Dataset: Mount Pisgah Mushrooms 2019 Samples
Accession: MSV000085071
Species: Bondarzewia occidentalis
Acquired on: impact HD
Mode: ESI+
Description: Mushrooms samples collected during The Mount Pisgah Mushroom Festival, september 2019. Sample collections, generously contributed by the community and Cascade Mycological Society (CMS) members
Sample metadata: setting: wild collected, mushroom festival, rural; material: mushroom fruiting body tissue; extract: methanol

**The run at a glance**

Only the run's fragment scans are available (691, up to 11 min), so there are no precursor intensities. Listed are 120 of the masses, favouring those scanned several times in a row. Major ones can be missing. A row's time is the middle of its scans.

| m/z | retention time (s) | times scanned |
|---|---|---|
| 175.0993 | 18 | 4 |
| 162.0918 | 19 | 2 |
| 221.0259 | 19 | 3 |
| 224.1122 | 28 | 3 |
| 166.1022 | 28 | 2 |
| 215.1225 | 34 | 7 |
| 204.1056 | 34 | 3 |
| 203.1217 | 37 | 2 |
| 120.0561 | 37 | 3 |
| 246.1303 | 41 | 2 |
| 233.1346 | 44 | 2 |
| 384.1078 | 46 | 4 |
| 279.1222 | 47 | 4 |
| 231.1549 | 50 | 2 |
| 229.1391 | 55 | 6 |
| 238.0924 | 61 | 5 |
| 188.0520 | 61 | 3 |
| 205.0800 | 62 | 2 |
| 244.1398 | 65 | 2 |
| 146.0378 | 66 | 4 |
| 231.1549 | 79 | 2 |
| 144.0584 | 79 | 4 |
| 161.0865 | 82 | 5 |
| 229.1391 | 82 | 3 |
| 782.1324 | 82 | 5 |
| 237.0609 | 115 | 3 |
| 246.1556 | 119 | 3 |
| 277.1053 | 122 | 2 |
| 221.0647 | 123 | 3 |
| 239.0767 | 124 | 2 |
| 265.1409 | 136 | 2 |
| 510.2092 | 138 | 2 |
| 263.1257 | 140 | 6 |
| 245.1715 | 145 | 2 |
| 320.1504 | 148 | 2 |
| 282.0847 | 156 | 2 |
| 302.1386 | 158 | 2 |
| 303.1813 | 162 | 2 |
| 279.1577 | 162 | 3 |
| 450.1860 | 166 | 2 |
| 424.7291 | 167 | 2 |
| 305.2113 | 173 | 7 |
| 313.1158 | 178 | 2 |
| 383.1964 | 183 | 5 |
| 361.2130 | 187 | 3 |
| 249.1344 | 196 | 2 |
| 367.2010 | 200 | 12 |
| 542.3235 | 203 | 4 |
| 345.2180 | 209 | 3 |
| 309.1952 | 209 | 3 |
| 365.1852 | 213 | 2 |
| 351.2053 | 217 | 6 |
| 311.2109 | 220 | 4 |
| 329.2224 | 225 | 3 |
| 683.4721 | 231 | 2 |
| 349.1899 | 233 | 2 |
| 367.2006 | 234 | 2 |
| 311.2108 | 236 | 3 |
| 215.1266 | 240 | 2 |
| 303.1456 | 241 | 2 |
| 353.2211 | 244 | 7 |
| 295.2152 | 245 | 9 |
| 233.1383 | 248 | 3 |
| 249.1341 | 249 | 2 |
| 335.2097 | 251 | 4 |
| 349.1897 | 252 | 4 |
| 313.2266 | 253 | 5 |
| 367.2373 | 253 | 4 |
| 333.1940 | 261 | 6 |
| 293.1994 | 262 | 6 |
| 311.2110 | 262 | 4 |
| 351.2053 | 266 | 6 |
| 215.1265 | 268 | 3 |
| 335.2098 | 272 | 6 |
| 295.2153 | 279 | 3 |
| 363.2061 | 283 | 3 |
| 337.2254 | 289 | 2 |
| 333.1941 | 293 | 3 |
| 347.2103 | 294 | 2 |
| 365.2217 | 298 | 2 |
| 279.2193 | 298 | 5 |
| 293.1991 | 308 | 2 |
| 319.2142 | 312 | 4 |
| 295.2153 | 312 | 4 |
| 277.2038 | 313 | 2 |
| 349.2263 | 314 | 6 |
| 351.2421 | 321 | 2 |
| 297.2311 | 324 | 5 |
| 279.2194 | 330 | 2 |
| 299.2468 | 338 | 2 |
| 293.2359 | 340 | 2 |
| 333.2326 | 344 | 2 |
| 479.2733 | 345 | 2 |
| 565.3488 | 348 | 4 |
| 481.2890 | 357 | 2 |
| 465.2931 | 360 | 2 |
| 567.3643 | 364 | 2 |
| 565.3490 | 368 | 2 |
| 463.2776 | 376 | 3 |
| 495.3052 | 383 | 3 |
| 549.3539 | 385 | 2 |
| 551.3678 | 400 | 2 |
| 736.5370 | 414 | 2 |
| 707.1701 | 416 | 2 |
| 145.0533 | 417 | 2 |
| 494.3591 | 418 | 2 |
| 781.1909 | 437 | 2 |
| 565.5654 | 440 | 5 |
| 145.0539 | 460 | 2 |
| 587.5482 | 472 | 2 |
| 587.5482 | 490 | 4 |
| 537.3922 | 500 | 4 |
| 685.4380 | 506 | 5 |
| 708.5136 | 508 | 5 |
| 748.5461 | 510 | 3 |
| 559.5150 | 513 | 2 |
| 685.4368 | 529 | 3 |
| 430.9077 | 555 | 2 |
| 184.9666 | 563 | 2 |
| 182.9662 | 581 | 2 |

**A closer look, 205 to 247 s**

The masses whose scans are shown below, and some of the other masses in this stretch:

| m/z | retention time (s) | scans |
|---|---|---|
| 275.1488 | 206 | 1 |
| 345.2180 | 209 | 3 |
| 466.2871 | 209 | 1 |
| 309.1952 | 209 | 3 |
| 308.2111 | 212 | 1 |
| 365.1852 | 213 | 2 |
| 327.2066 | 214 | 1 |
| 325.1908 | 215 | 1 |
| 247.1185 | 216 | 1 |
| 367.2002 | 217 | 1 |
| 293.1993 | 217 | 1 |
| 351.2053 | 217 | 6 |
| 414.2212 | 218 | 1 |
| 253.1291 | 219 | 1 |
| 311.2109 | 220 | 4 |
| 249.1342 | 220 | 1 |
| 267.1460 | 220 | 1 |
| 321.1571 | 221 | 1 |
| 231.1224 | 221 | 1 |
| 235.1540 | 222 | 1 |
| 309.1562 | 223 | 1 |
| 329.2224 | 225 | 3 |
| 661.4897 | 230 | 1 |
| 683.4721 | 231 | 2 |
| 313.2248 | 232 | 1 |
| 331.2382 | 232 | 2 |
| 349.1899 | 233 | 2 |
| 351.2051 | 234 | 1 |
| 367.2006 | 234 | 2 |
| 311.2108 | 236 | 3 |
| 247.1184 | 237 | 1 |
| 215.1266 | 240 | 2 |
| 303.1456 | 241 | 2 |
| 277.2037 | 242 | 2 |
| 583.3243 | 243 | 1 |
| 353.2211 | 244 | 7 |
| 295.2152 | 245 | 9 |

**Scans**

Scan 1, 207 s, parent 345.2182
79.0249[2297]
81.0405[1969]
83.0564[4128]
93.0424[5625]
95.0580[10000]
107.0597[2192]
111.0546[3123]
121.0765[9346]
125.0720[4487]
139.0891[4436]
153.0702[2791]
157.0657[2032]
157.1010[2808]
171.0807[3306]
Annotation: Low-mass fragments fit 157.1010 C12H13+, 111.0546 C5H7N2O+, 107.0597 C6H7N2+.

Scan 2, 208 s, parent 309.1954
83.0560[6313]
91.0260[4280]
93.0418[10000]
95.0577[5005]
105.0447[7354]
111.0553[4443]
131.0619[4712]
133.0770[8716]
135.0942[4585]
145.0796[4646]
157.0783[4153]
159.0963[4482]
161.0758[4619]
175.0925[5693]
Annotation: Low-mass fragments fit 111.0553 C5H7N2O+, 105.0447 C6H5N2+.

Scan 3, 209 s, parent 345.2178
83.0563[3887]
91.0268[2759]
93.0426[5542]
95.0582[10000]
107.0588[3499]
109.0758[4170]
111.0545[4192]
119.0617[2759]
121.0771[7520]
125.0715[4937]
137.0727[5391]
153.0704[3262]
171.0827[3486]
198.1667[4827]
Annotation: Low-mass fragments fit 125.0715 C6H9N2O+, 111.0545 C5H7N2O+, 109.0758 C6H9N2+.

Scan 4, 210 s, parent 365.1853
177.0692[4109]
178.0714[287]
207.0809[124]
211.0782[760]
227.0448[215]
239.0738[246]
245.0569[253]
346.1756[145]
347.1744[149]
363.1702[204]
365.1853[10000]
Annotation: Best ion formula, uncertain: C20H26N2NaO3+.
Fragment ions:
- 365.1853 C20H26N2NaO3+ (precursor)
- 177.0692 C14H9+

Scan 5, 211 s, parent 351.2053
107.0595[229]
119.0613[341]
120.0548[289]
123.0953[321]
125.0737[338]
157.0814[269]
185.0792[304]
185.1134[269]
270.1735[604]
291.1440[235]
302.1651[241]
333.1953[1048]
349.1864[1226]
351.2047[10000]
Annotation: Neutral losses: H2O to 333.1953. Low-mass fragments fit 120.0548 C6H6N3+, 107.0595 C6H7N2+.

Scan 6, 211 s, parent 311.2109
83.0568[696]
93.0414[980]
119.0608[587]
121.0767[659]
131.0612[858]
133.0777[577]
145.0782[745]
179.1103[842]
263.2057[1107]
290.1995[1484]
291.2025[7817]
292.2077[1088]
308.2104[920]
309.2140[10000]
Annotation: Neutral losses: CH4S to 263.2057. Low-mass fragments fit 119.0608 C7H7N2+.

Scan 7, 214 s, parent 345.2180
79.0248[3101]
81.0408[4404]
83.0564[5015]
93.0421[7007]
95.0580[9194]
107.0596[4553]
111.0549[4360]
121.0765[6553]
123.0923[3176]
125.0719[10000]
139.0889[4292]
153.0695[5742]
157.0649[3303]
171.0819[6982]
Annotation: Best ion formula, uncertain: C20H29N2O3+. This ion alone may not settle the call.
Fragment ions:
- 157.0649 C11H9O+
- 153.0695 C12H9+
- 125.0719 C6H9N2O+
- 123.0923 C7H11N2+
- 121.0765 C7H9N2+
- 111.0549 C5H7N2O+
- 107.0596 C6H7N2+

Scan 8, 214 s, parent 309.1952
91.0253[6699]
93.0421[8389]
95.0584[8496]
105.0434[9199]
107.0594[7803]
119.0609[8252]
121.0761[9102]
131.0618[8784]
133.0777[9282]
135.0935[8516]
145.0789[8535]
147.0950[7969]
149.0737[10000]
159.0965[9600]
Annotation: Low-mass fragments fit 121.0761 C7H9N2+.

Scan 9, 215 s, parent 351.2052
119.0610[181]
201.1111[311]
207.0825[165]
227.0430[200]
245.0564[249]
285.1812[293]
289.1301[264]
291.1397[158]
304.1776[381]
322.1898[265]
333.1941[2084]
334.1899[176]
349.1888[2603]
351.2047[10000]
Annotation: Tentative formulas, best first: C20H28N2NaO2+, score 0.10. Neutral losses: H2O to 333.1941.

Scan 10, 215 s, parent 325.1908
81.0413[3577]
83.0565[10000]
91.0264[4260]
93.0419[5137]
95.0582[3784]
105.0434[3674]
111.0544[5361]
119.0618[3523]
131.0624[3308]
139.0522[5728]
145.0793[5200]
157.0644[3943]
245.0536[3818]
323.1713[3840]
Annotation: Low-mass fragments fit 111.0544 C5H7N2O+.

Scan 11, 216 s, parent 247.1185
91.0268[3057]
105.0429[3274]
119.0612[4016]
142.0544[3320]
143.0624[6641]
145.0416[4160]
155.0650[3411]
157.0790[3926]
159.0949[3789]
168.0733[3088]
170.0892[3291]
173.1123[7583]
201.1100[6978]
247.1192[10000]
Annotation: No confident match or formula.

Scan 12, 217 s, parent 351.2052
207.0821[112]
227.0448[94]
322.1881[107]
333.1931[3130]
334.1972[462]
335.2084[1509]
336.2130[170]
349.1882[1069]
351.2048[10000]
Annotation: Tentative formulas, best first: C20H28N2NaO2+, score 0.11. Neutral losses: H2O to 333.1931.

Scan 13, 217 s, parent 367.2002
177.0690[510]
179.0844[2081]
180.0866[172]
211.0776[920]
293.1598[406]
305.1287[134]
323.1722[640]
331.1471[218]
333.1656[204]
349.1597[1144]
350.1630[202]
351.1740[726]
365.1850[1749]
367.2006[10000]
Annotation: Best ion formula, uncertain: C20H28N2NaO3+. This scan alone may not settle the call.

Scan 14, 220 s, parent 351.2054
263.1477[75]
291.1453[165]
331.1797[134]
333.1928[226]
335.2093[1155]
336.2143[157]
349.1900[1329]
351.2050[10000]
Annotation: Best ion formula, uncertain: C20H28N2NaO2+.

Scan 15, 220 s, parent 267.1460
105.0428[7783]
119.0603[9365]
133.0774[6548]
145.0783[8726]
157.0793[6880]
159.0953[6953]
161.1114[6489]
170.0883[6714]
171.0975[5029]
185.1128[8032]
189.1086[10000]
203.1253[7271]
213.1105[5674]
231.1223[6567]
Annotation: Low-mass fragments fit 119.0603 C7H7N2+.

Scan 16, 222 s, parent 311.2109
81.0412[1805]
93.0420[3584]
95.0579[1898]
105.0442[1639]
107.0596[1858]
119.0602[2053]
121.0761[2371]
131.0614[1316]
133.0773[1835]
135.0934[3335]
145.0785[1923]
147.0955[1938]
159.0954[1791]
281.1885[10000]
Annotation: Low-mass fragments fit 121.0761 C7H9N2+, 119.0602 C7H7N2+, 107.0596 C6H7N2+, 105.0442 C6H5N2+.

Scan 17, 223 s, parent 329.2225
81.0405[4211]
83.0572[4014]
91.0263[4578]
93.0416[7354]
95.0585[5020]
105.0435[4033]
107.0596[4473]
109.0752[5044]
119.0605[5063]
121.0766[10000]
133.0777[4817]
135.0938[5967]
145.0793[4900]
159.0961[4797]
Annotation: Low-mass fragments fit 119.0605 C7H7N2+, 109.0752 C6H9N2+, 107.0596 C6H7N2+.

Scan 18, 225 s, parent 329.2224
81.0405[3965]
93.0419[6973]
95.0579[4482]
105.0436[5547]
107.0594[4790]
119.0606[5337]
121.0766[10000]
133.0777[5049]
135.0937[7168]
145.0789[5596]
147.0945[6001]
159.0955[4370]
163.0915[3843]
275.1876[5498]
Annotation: Low-mass fragments fit 119.0606 C7H7N2+.

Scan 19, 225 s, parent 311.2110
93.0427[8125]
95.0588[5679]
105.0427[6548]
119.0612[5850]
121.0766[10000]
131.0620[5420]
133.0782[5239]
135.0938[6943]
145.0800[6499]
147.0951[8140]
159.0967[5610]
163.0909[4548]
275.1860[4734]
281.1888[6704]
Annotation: No annotation.

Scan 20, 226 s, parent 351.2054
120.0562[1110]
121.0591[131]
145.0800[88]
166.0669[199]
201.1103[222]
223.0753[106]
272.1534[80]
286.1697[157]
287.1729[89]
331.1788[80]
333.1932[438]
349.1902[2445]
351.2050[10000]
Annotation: Tentative formulas, best first: C20H28N2NaO2+, score 0.09. Neutral losses: H2O to 333.1932.

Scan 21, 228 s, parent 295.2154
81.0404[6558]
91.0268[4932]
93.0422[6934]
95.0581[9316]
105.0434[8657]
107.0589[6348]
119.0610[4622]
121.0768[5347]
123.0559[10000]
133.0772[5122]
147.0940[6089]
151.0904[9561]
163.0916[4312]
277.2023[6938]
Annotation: No confident match or formula.

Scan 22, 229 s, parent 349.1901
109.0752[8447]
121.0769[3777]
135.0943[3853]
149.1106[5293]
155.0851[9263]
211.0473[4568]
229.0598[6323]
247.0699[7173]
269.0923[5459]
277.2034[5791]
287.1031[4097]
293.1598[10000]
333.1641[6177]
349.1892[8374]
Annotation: Low-mass fragments fit 155.0851 C12H11+, 109.0752 C6H9N2+.

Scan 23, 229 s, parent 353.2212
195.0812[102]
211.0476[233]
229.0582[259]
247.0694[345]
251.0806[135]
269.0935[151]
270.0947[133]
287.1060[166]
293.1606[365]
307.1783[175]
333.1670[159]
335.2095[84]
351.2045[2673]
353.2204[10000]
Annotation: Best ion formula, uncertain: C20H30N2NaO2+. This scan alone may not settle the call.

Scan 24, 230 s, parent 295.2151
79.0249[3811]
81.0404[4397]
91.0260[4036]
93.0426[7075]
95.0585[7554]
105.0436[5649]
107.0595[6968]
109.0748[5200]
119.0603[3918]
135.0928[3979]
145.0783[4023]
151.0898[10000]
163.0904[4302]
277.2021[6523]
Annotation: Low-mass fragments fit 119.0603 C7H7N2+, 107.0595 C6H7N2+.

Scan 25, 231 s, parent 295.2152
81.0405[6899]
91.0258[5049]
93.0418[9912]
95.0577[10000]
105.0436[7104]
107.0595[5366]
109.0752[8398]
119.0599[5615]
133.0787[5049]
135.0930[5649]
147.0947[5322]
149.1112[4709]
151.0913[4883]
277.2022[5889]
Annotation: Low-mass fragments fit 119.0599 C7H7N2+, 109.0752 C6H9N2+, 107.0595 C6H7N2+.

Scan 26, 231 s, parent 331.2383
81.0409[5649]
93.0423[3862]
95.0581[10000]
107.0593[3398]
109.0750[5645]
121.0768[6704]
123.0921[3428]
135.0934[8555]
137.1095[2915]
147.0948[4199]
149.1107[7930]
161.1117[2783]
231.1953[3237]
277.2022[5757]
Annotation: Best ion formula, uncertain: C20H31N2O2+. This ion alone may not settle the call. Much of the strong signal is not assigned to this ion.

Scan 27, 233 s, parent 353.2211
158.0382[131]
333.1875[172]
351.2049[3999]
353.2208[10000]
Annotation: Best ion formula, uncertain: C20H30N2NaO2+. This scan alone may not settle the call.

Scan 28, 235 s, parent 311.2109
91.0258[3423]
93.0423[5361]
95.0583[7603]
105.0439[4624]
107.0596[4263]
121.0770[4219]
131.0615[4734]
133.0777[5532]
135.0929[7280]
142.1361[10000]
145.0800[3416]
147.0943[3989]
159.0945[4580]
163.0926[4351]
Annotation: Low-mass fragments fit 107.0596 C6H7N2+, 105.0439 C6H5N2+.

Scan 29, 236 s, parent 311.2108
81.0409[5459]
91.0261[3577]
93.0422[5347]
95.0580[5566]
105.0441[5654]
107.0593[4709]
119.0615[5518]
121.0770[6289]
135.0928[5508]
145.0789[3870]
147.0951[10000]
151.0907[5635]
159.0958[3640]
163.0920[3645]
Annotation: Low-mass fragments fit 105.0441 C6H5N2+.

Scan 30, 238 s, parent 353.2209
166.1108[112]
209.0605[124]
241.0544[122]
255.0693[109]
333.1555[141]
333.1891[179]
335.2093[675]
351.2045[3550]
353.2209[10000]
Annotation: Best ion formula, uncertain: C20H30N2NaO2+.

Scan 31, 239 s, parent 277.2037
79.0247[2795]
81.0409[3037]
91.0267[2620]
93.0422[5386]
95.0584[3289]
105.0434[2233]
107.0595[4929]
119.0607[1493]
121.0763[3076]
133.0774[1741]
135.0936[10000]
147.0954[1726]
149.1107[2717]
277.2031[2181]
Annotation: Low-mass fragments fit 121.0763 C7H9N2+, 119.0607 C7H7N2+.

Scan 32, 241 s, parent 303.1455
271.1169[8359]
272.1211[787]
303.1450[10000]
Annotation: Tentative formulas, best first: C14H23O7+, score 0.70. Top candidate: [M+H]+ of C14H22O7.

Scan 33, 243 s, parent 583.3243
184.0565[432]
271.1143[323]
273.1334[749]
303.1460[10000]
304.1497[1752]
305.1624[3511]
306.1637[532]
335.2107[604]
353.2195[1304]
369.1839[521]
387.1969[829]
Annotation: Best ion formula, uncertain: C32H48NaO8+. This scan alone may not settle the call.

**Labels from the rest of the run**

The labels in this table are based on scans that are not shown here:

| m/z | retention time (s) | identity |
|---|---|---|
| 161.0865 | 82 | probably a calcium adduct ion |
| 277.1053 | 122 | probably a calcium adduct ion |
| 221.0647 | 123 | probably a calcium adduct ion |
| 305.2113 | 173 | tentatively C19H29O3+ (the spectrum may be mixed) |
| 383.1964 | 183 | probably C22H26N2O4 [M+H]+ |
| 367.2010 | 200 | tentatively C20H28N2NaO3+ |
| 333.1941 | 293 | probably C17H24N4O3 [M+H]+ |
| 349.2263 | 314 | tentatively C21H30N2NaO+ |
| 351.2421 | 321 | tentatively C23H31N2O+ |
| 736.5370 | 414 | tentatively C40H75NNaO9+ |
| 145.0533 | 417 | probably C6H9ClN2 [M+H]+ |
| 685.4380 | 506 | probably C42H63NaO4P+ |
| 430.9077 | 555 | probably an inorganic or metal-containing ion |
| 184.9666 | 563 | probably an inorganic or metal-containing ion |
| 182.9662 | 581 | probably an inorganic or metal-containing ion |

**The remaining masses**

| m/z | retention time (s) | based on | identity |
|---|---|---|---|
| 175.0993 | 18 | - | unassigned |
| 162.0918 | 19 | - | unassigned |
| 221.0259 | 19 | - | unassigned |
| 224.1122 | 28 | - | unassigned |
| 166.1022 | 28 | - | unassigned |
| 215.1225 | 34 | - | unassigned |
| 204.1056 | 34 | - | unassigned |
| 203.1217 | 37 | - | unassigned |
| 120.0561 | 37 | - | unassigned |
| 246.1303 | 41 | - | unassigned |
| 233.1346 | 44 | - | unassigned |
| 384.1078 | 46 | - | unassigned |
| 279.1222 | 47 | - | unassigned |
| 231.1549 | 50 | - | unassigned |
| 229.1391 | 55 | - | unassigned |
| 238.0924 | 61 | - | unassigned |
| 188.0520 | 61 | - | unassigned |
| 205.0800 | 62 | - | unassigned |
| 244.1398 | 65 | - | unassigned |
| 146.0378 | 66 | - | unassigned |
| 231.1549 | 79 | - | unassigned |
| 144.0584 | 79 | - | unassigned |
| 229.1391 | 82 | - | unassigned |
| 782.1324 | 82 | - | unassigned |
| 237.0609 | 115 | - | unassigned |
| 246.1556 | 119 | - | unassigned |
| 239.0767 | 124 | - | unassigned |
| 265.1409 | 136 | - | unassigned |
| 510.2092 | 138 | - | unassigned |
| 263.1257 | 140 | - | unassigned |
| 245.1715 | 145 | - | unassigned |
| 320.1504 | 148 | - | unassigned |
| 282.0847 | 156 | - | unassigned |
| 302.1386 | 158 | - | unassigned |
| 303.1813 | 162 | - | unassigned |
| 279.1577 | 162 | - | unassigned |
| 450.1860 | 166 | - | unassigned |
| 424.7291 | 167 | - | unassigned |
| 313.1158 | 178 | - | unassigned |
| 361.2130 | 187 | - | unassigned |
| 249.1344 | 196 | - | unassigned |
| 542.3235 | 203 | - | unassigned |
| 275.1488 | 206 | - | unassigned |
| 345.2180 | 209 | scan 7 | tentatively C20H29N2O3+ |
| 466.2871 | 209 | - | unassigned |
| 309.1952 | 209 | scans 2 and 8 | unassigned |
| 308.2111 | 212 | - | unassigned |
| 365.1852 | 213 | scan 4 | tentatively C20H26N2NaO3+ |
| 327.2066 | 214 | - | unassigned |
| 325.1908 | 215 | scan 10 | unassigned |
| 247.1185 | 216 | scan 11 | unassigned |
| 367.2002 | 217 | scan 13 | tentatively C20H28N2NaO3+ |
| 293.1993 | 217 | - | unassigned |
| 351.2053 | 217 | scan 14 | tentatively C20H28N2NaO2+ |
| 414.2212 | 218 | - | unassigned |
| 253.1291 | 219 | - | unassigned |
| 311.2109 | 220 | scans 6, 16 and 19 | unassigned |
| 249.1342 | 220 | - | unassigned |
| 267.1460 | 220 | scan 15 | unassigned |
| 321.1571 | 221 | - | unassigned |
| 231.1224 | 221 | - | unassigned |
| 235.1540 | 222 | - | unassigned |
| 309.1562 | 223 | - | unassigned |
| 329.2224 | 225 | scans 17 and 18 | unassigned |
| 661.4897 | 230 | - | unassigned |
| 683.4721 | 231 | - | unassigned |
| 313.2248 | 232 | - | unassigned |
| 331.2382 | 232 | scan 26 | tentatively C20H31N2O2+ (the spectrum may be mixed) |
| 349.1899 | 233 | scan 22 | unassigned |
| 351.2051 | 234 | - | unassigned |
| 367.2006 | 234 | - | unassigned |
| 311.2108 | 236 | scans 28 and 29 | unassigned |
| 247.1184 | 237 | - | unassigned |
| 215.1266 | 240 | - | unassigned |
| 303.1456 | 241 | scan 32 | unassigned |
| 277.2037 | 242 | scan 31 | unassigned |
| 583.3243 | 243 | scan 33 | tentatively C32H48NaO8+ |
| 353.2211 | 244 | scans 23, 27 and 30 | tentatively C20H30N2NaO2+ |
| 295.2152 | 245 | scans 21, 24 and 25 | unassigned |
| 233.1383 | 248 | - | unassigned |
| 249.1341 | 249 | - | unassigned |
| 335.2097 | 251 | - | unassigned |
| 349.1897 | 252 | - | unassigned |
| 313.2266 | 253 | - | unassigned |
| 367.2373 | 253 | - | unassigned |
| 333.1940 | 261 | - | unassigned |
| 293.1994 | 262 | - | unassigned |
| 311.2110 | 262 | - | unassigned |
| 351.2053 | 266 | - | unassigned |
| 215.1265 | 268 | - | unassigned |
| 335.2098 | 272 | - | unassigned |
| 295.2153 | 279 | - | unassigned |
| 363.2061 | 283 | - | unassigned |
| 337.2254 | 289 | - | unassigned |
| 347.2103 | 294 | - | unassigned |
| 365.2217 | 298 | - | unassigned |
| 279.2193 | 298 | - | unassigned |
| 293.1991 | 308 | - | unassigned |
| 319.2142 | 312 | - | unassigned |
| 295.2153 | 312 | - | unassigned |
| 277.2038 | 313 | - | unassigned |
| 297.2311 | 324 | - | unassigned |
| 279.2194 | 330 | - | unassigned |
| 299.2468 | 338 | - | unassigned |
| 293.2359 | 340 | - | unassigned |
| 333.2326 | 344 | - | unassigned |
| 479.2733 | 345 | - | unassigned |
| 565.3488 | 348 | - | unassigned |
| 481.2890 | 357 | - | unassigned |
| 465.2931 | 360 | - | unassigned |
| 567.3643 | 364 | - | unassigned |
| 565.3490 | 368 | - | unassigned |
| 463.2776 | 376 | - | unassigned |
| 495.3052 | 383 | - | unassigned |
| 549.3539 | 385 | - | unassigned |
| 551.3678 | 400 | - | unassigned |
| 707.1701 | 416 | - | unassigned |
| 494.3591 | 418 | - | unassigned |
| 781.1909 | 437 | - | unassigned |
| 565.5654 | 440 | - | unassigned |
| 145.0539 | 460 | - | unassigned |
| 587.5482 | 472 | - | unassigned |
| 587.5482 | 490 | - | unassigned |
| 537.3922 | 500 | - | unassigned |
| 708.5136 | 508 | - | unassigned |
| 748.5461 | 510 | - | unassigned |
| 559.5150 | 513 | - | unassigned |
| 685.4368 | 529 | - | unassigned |